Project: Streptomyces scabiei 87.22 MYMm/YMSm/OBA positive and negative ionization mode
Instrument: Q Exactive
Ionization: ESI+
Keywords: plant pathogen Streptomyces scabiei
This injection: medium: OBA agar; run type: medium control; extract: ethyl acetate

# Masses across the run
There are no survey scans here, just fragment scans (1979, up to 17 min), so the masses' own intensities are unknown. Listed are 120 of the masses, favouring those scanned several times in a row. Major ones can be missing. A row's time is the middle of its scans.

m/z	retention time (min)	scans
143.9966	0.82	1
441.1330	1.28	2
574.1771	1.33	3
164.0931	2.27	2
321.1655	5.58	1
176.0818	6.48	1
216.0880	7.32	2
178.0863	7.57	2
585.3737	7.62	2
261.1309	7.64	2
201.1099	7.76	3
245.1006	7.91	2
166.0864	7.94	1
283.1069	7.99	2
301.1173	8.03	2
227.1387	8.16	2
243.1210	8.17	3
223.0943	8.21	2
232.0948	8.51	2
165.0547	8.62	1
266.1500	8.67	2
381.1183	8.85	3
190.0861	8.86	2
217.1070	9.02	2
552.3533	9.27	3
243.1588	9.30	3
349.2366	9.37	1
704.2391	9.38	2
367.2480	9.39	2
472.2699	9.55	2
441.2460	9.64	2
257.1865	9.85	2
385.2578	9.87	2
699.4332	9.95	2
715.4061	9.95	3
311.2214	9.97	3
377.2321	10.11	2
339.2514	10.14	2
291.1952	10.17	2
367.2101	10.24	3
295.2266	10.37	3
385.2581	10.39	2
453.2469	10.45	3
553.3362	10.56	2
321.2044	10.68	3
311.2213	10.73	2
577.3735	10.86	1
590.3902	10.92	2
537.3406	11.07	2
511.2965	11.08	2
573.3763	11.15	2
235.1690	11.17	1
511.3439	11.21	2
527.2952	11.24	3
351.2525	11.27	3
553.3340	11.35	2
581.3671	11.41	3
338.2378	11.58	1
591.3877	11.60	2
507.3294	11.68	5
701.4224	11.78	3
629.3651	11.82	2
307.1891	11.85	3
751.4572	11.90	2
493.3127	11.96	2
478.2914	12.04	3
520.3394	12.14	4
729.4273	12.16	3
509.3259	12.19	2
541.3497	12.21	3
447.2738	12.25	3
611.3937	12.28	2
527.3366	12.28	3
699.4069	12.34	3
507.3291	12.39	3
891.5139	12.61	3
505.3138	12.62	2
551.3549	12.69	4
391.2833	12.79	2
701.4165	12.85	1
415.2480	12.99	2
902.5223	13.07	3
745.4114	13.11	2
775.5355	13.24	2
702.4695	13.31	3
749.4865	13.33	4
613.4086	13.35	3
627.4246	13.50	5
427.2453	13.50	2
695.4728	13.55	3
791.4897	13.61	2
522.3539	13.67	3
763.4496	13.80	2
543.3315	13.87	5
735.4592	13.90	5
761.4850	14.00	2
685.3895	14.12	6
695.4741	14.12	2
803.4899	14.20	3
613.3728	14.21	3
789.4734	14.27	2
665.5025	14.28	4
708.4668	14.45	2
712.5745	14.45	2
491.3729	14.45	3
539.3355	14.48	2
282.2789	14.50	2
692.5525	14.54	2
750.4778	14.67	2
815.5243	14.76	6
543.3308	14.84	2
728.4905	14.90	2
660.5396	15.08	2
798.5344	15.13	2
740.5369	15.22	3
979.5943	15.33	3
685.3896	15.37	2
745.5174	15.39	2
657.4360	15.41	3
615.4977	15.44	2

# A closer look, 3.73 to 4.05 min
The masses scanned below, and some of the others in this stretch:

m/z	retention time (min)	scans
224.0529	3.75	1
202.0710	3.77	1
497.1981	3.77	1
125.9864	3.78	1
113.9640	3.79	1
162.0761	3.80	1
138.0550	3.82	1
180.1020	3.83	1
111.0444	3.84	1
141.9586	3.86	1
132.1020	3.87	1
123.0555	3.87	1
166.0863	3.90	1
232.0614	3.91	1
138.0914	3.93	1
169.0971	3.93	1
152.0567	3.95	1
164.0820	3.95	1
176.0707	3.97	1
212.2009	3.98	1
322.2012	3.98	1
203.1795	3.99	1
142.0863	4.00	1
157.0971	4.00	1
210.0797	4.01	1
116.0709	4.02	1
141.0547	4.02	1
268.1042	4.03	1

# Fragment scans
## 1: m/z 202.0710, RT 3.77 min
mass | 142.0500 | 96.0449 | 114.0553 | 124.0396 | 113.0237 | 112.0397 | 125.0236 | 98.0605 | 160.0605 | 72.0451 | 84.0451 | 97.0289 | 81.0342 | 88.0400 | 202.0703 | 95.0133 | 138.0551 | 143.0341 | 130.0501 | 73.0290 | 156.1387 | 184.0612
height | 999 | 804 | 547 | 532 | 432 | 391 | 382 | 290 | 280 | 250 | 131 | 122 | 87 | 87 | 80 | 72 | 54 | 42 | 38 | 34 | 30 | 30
The ion is C8H12NO5+. Estimated probability 1.00.
Peaks: 202.0703: C8H12NO5+ (precursor); 160.0605: C6H10NO4+; 143.0341: C6H7O4+; 142.0500: C6H8NO3+; 138.0551: C7H8NO2+; 125.0236: C6H5O3+; 124.0396: C6H6NO2+; 114.0553: C5H8NO2+; 113.0237: C5H5O3+; 112.0397: C5H6NO2+; 98.0605: C5H8NO+; 97.0289: C5H5O2+; 96.0449: C5H6NO+; 95.0133: C5H3O2+; 88.0400: C3H6NO2+; 84.0451: C4H6NO+; 81.0342: C5H5O+; 72.0451: C3H6NO+

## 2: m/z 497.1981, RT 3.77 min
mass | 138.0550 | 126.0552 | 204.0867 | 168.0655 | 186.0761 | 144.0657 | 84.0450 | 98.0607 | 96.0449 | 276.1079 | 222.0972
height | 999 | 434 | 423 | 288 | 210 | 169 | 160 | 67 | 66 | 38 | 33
C19H32N2O13, seen as [M+H]+. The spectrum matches (NAG)(NAM)-None, CC(=O)NC1C(OC2C(CO)OC(O)C(NC(C)=O)C2OC(C)C(=O)O)OC(CO)C(O)C1O (MSI level 2).
Peaks: 276.1079: C11H18NO7+; 204.0867: C8H14NO5+ HexNAc oxonium; 186.0761: C8H12NO4+; 168.0655: C8H10NO3+; 144.0657: C6H10NO3+; 138.0550: C7H8NO2+; 126.0552: C6H8NO2+; 98.0607: C5H8NO+; 84.0450: C4H6NO+

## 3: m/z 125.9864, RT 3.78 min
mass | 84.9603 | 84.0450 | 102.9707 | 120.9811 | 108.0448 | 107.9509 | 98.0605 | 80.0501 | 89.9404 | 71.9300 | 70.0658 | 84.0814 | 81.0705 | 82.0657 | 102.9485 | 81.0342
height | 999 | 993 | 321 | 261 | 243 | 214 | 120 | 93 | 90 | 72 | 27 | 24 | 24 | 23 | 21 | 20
Reads as calcium adduct ion (CaC3H4NO2+). Estimated probability 0.65.

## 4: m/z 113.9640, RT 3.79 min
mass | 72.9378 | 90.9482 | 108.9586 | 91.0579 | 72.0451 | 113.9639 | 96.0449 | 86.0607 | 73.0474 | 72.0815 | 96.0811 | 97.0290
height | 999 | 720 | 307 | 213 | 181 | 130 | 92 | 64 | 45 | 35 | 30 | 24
Reads as iron adduct ion (FeC2H4NO+). Estimated probability 0.97.

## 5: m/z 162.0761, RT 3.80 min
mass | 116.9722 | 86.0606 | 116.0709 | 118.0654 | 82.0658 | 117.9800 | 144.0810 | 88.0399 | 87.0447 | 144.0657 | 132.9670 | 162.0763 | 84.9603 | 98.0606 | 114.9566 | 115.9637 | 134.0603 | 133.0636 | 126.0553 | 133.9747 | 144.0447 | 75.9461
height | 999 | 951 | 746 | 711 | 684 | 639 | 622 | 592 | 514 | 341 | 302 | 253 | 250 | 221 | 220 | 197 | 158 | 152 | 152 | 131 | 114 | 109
The ion is C6H12NO4+. This ion alone may not settle the call.

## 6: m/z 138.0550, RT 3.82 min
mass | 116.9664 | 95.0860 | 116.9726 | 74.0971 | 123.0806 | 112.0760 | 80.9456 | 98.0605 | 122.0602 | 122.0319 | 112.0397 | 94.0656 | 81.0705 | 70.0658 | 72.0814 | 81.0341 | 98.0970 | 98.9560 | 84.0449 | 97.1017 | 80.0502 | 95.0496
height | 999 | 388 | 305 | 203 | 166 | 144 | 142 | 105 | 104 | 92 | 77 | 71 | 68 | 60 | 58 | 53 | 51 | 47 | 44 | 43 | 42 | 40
Best ion formula, uncertain: C7H8NO2+. Much of the strong signal is not assigned to this ion.

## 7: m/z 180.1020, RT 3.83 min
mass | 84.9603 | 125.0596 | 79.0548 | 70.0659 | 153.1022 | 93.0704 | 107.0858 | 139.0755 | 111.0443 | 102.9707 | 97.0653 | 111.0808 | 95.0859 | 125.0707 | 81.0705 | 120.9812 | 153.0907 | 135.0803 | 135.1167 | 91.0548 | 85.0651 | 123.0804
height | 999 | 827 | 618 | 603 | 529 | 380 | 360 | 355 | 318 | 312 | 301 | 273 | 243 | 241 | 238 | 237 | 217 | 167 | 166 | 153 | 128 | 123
Best ion formula, uncertain: C10H14NO2+. Estimated probability 0.86.
Peaks: 153.0907: C9H13O2+; 139.0755: C8H11O2+; 135.0803: C9H11O+; 125.0596: C7H9O2+; 123.0804: C8H11O+; 111.0808: C7H11O+; 111.0443: C6H7O2+; 107.0858: C8H11+; 97.0653: C6H9O+; 95.0859: C7H11+; 93.0704: C7H9+; 91.0548: C7H7+; 85.0651: C5H9O+; 81.0705: C6H9+; 79.0548: C6H7+; 70.0659: C4H8N+

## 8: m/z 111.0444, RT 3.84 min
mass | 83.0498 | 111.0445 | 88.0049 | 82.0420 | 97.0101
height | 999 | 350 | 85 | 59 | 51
Ion C6H7O2+, likely [M+H]+ of C6H6O2; structure open. Estimated probability 0.81.
Peaks: 111.0445: C6H7O2+ (precursor); 83.0498: C5H7O+
Chance of each structure for C6H6O2 [M+H]+: Hydroquinone, Oc1ccc(O)cc1 9%; Resorcinol, Oc1cccc(O)c1 6%; Catechol, Oc1ccccc1O 6%; 5-Methylfurfural, Cc1ccc(C=O)o1 4%; other 75%

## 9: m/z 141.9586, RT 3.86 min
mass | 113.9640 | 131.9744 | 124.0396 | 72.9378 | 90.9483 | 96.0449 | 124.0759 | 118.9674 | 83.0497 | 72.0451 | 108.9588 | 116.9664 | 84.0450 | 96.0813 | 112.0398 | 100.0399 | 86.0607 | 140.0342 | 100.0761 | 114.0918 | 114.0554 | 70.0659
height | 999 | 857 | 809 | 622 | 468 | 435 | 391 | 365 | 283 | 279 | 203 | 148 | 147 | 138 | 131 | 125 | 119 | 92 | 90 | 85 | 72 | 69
Likely inorganic or metal-containing ion. Estimated probability 0.80.

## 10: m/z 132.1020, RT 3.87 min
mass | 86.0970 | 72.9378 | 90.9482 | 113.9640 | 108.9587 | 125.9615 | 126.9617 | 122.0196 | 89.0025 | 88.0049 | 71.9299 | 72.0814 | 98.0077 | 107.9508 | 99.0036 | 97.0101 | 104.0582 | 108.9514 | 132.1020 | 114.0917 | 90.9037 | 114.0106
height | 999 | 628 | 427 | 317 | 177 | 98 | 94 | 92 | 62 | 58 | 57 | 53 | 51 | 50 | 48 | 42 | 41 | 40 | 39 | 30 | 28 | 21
Ion C6H14NO2+, likely [M+H]+ of C6H13NO2; structure open. Much of the strong signal is not assigned to this ion.

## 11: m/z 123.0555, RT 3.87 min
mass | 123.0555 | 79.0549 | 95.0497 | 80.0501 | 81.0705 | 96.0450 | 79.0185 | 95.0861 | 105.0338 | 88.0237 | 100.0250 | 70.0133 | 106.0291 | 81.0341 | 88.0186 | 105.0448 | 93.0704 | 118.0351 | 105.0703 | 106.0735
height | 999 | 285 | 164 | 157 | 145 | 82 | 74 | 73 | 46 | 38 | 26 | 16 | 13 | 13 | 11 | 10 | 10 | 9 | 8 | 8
The ion is C6H7N2O+.

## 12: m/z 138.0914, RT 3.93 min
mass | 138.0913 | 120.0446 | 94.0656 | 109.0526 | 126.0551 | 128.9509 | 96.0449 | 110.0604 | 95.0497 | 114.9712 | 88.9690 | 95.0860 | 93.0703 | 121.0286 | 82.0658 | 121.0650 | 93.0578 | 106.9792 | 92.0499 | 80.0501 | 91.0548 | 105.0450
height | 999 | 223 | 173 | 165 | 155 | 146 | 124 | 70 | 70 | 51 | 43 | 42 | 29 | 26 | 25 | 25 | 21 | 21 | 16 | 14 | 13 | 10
Ion C8H12NO+, likely [M+H]+ of C8H11NO; structure open. Estimated probability 0.81.
Peaks: 138.0913: C8H12NO+ (precursor); 121.0650: C8H9O+; 110.0604: C6H8NO+; 109.0526: C6H7NO+•; 96.0449: C5H6NO+; 95.0860: C7H11+; 95.0497: C6H7O+; 94.0656: C6H8N+; 93.0703: C7H9+; 92.0499: C6H6N+; 91.0548: C7H7+; 82.0658: C5H8N+; 80.0501: C5H6N+

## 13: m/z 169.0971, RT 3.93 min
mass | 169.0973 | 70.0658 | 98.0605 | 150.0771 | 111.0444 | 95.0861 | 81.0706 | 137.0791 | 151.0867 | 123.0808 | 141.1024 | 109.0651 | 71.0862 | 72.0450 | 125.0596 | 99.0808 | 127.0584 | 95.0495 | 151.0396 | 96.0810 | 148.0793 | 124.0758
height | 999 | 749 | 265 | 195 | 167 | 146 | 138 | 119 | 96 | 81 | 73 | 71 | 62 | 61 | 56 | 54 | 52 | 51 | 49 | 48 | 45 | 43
Tentatively Cyclo(-Ala-Pro), CC1N=C(O)C2CCCN2C1=O or a related isomer (C8H12N2O2, [M+H]+). Estimated probability 0.51.
Peaks: 169.0973: C8H13N2O2+ (precursor); 151.0867: C8H11N2O+; 141.1024: C7H13N2O+; 125.0596: C7H9O2+; 124.0758: C7H10NO+; 111.0444: C6H7O2+; 109.0651: C7H9O+; 99.0808: C6H11O+; 98.0605: C5H8NO+; 96.0810: C6H10N+; 95.0861: C7H11+; 95.0495: C6H7O+; 81.0706: C6H9+; 72.0450: C3H6NO+; 71.0862: C5H11+; 70.0658: C4H8N+
Chance of each structure for C8H12N2O2 [M+H]+: Cyclo(-Ala-Pro), CC1N=C(O)C2CCCN2C1=O 35%; other 65%

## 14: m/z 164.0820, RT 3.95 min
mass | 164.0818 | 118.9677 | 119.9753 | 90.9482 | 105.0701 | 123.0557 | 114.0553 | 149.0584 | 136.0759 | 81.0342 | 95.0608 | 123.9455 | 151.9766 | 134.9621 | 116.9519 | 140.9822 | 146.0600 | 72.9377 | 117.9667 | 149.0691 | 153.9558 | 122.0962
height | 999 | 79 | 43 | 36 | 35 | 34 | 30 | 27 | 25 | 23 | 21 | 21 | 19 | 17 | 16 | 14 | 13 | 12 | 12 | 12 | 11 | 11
By mass alone: 136.0759 C8H10NO+, 123.0557 C6H7N2O+, 105.0701 C8H9+, 95.0608 C5H7N2+.

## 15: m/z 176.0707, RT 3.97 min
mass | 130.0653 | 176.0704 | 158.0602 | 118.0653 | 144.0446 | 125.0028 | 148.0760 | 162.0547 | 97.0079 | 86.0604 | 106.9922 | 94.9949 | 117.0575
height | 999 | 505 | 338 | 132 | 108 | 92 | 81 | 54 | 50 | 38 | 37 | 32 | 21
Ion C10H10NO2+, likely [M+H]+ of C10H9NO2; structure open. Estimated probability 0.92.
Peaks: 176.0704: C10H10NO2+ (precursor); 162.0547: C9H8NO2+; 158.0602: C10H8NO+; 148.0760: C9H10NO+; 144.0446: C9H6NO+; 130.0653: C9H8N+; 118.0653: C8H8N+

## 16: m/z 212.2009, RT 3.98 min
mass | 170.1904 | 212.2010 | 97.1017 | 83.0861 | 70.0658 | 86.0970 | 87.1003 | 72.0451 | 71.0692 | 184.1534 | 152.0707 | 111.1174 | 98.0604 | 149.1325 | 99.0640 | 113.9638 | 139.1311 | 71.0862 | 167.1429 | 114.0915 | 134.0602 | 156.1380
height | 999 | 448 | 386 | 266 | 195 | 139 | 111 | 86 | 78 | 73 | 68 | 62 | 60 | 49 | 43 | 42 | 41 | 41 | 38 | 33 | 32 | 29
Ion C13H26NO+, likely [M+H]+ of C13H25NO; structure open. Estimated probability 0.80.
Peaks: 212.2010: C13H26NO+ (precursor); 170.1904: C11H24N+; 149.1325: C11H17+; 111.1174: C8H15+; 98.0604: C5H8NO+; 97.1017: C7H13+; 86.0970: C5H12N+; 83.0861: C6H11+; 72.0451: C3H6NO+; 71.0862: C5H11+; 70.0658: C4H8N+

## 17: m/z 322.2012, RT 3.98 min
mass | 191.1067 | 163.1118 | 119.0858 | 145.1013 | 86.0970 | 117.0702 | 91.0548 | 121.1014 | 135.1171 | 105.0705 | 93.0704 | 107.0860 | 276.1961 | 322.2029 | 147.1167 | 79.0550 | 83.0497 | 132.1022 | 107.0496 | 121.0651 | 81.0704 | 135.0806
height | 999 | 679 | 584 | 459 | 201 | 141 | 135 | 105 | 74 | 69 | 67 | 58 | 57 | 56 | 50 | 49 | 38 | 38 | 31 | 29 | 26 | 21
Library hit: CFA-L-isoleucine; C18H27NO4; [M+H]+; CCC1C=C(C(=O)NC(C(=O)O)C(C)CC)C2CCC(=O)C2C1. Alternative with the same formula: CCC1CC2C(=O)CCC2C(C(=O)N=C(C(=O)O)C(C)CC)C1.
Peaks: 322.2029: C18H28NO4+ (precursor); 276.1961: C17H26NO2+; 191.1067: C12H15O2+; 163.1118: C11H15O+; 147.1167: C11H15+; 145.1013: C11H13+; 135.1171: C10H15+; 135.0806: C9H11O+; 132.1022: C6H14NO2+; 121.1014: C9H13+; 121.0651: C8H9O+; 119.0858: C9H11+; 117.0702: C9H9+; 107.0860: C8H11+; 107.0496: C7H7O+; 105.0705: C8H9+; 93.0704: C7H9+; 91.0548: C7H7+; 86.0970: C5H12N+; 83.0497: C5H7O+; 81.0704: C6H9+; 79.0550: C6H7+

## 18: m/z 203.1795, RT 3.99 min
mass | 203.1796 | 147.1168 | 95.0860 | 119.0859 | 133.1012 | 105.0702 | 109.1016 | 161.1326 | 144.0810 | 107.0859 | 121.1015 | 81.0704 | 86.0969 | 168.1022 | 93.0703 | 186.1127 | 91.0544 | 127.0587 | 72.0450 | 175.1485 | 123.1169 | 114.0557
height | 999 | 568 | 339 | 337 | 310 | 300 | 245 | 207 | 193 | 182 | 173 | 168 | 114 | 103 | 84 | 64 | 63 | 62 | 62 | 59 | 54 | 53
Precursor ion composition C15H23+; no structure assigned.
Peaks: 203.1796: C15H23+ (precursor); 175.1485: C13H19+; 161.1326: C12H17+; 147.1168: C11H15+; 133.1012: C10H13+; 123.1169: C9H15+; 121.1015: C9H13+; 119.0859: C9H11+; 109.1016: C8H13+; 107.0859: C8H11+; 105.0702: C8H9+; 95.0860: C7H11+; 93.0703: C7H9+; 91.0544: C7H7+; 81.0704: C6H9+

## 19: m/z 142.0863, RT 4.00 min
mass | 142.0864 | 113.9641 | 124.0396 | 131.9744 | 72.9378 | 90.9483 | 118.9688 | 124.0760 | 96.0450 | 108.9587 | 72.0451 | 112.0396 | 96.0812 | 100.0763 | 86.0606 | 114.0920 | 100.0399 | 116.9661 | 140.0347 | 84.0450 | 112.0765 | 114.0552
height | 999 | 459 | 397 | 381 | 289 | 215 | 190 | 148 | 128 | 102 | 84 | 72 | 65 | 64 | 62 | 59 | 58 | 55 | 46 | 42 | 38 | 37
Best ion formula, uncertain: C7H12NO2+. Much of the strong signal is not assigned to this ion.

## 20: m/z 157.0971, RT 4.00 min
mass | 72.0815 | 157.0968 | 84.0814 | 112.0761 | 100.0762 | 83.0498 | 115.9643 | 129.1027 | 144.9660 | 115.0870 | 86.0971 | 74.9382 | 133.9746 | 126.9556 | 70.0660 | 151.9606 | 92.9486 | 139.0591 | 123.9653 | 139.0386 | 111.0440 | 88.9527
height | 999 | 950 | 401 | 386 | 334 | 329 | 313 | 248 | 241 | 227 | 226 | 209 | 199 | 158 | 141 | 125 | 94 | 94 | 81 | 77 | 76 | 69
Ion C7H13N2O2+, likely [M+H]+ of C7H12N2O2; structure open. Estimated probability 0.93.
Peaks: 157.0968: C7H13N2O2+ (precursor); 129.1027: C6H13N2O+; 115.0870: C5H11N2O+; 112.0761: C6H10NO+; 111.0440: C6H7O2+; 100.0762: C5H10NO+; 86.0971: C5H12N+; 84.0814: C5H10N+; 83.0498: C5H7O+; 72.0815: C4H10N+; 70.0660: C4H8N+
Chance of each structure for C7H12N2O2 [M+H]+: CC(C)C1NC(=O)CNC1=O 10%; 3-propylpiperazine-2,5-dione, CCCC1NC(=O)CNC1=O 3%; other 87%

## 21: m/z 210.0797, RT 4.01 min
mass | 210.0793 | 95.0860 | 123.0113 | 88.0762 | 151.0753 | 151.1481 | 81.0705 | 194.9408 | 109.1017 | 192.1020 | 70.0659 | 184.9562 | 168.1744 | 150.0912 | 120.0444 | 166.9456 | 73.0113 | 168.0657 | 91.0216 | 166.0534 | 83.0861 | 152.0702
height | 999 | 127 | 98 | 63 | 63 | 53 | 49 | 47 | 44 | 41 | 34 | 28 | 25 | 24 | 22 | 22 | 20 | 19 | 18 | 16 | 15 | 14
[M+H]+ of C7H15NO4S; probably 3[N-Morpholino]propane sulfonic acid, O=S(=O)(O)CCCN1CCOCC1 or a near isomer. Estimated probability 0.75.
Peaks: 210.0793: C7H16NO4S+ (precursor); 166.0534: C5H12NO3S+; 123.0113: C3H7O3S+; 120.0444: C7H6NO+; 95.0860: C7H11+; 91.0216: C3H7OS+; 88.0762: C4H10NO+; 83.0861: C6H11+; 81.0705: C6H9+; 73.0113: C3H5S+; 70.0659: C4H8N+
Chance of each structure: 3[N-Morpholino]propane sulfonic acid, O=S(=O)(O)CCCN1CCOCC1 as [M+H]+ 24%; 3-[bis(2-hydroxyethyl)amino]propane-1-sulfonic acid, O=S(=O)(O)CCCN(CCO)CCO as [M+H-H2O]+ 9%; other 67%

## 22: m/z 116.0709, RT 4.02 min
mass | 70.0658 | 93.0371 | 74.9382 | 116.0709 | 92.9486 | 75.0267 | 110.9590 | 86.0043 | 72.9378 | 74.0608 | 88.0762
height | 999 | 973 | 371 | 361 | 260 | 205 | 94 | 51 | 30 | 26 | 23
Ion C5H10NO2+, likely [M+H]+ of C5H9NO2; structure open. Much of the strong signal is not assigned to this ion.

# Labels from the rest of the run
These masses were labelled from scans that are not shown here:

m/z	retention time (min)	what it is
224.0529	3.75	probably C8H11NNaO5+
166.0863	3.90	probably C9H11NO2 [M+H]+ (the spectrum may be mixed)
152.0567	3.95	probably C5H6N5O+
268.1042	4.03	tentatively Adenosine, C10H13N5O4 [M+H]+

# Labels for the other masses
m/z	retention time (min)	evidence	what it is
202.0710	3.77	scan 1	C8H12NO5+
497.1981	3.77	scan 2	putatively (NAG)(NAM)-None, C19H32N2O13 [M+H]+
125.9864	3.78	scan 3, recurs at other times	probably a calcium adduct ion (perhaps background, or a peak's tail)
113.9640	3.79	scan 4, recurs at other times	probably an iron adduct ion (perhaps background, or a peak's tail)
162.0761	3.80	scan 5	probably C6H12NO4+
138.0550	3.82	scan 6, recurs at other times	tentatively C7H8NO2+ (the spectrum may be mixed) (perhaps background, or a peak's tail)
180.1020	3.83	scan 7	tentatively C10H14NO2+
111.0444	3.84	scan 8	probably C6H6O2 [M+H]+
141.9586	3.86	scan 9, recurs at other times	probably an inorganic or metal-containing ion (perhaps background, or a peak's tail)
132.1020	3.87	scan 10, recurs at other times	probably C6H13NO2 [M+H]+ (the spectrum may be mixed) (perhaps background, or a peak's tail)
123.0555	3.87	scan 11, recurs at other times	probably C6H7N2O+ (perhaps background, or a peak's tail)
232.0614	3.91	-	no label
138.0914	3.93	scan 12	probably C8H11NO [M+H]+
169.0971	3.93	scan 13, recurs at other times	tentatively Cyclo(-Ala-Pro) or an isomer, C8H12N2O2 [M+H]+ (perhaps background, or a peak's tail)
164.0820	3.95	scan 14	no label
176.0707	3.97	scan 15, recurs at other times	probably C10H9NO2 [M+H]+ (perhaps background, or a peak's tail)
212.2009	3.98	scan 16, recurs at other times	probably C13H25NO [M+H]+ (perhaps background, or a peak's tail)
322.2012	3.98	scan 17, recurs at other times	putatively CFA-L-isoleucine or an isomer, C18H27NO4 [M+H]+ (perhaps background, or a peak's tail)
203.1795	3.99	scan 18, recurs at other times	C15H23+ (perhaps background, or a peak's tail)
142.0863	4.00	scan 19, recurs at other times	tentatively C7H12NO2+ (the spectrum may be mixed) (perhaps background, or a peak's tail)
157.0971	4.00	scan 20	probably C7H12N2O2 [M+H]+
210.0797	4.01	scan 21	likely 3[N-Morpholino]propane sulfonic acid or an isomer, C7H15NO4S [M+H]+, usually a lab contaminant
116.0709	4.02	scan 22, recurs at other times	probably C5H9NO2 [M+H]+ (the spectrum may be mixed) (perhaps background, or a peak's tail)
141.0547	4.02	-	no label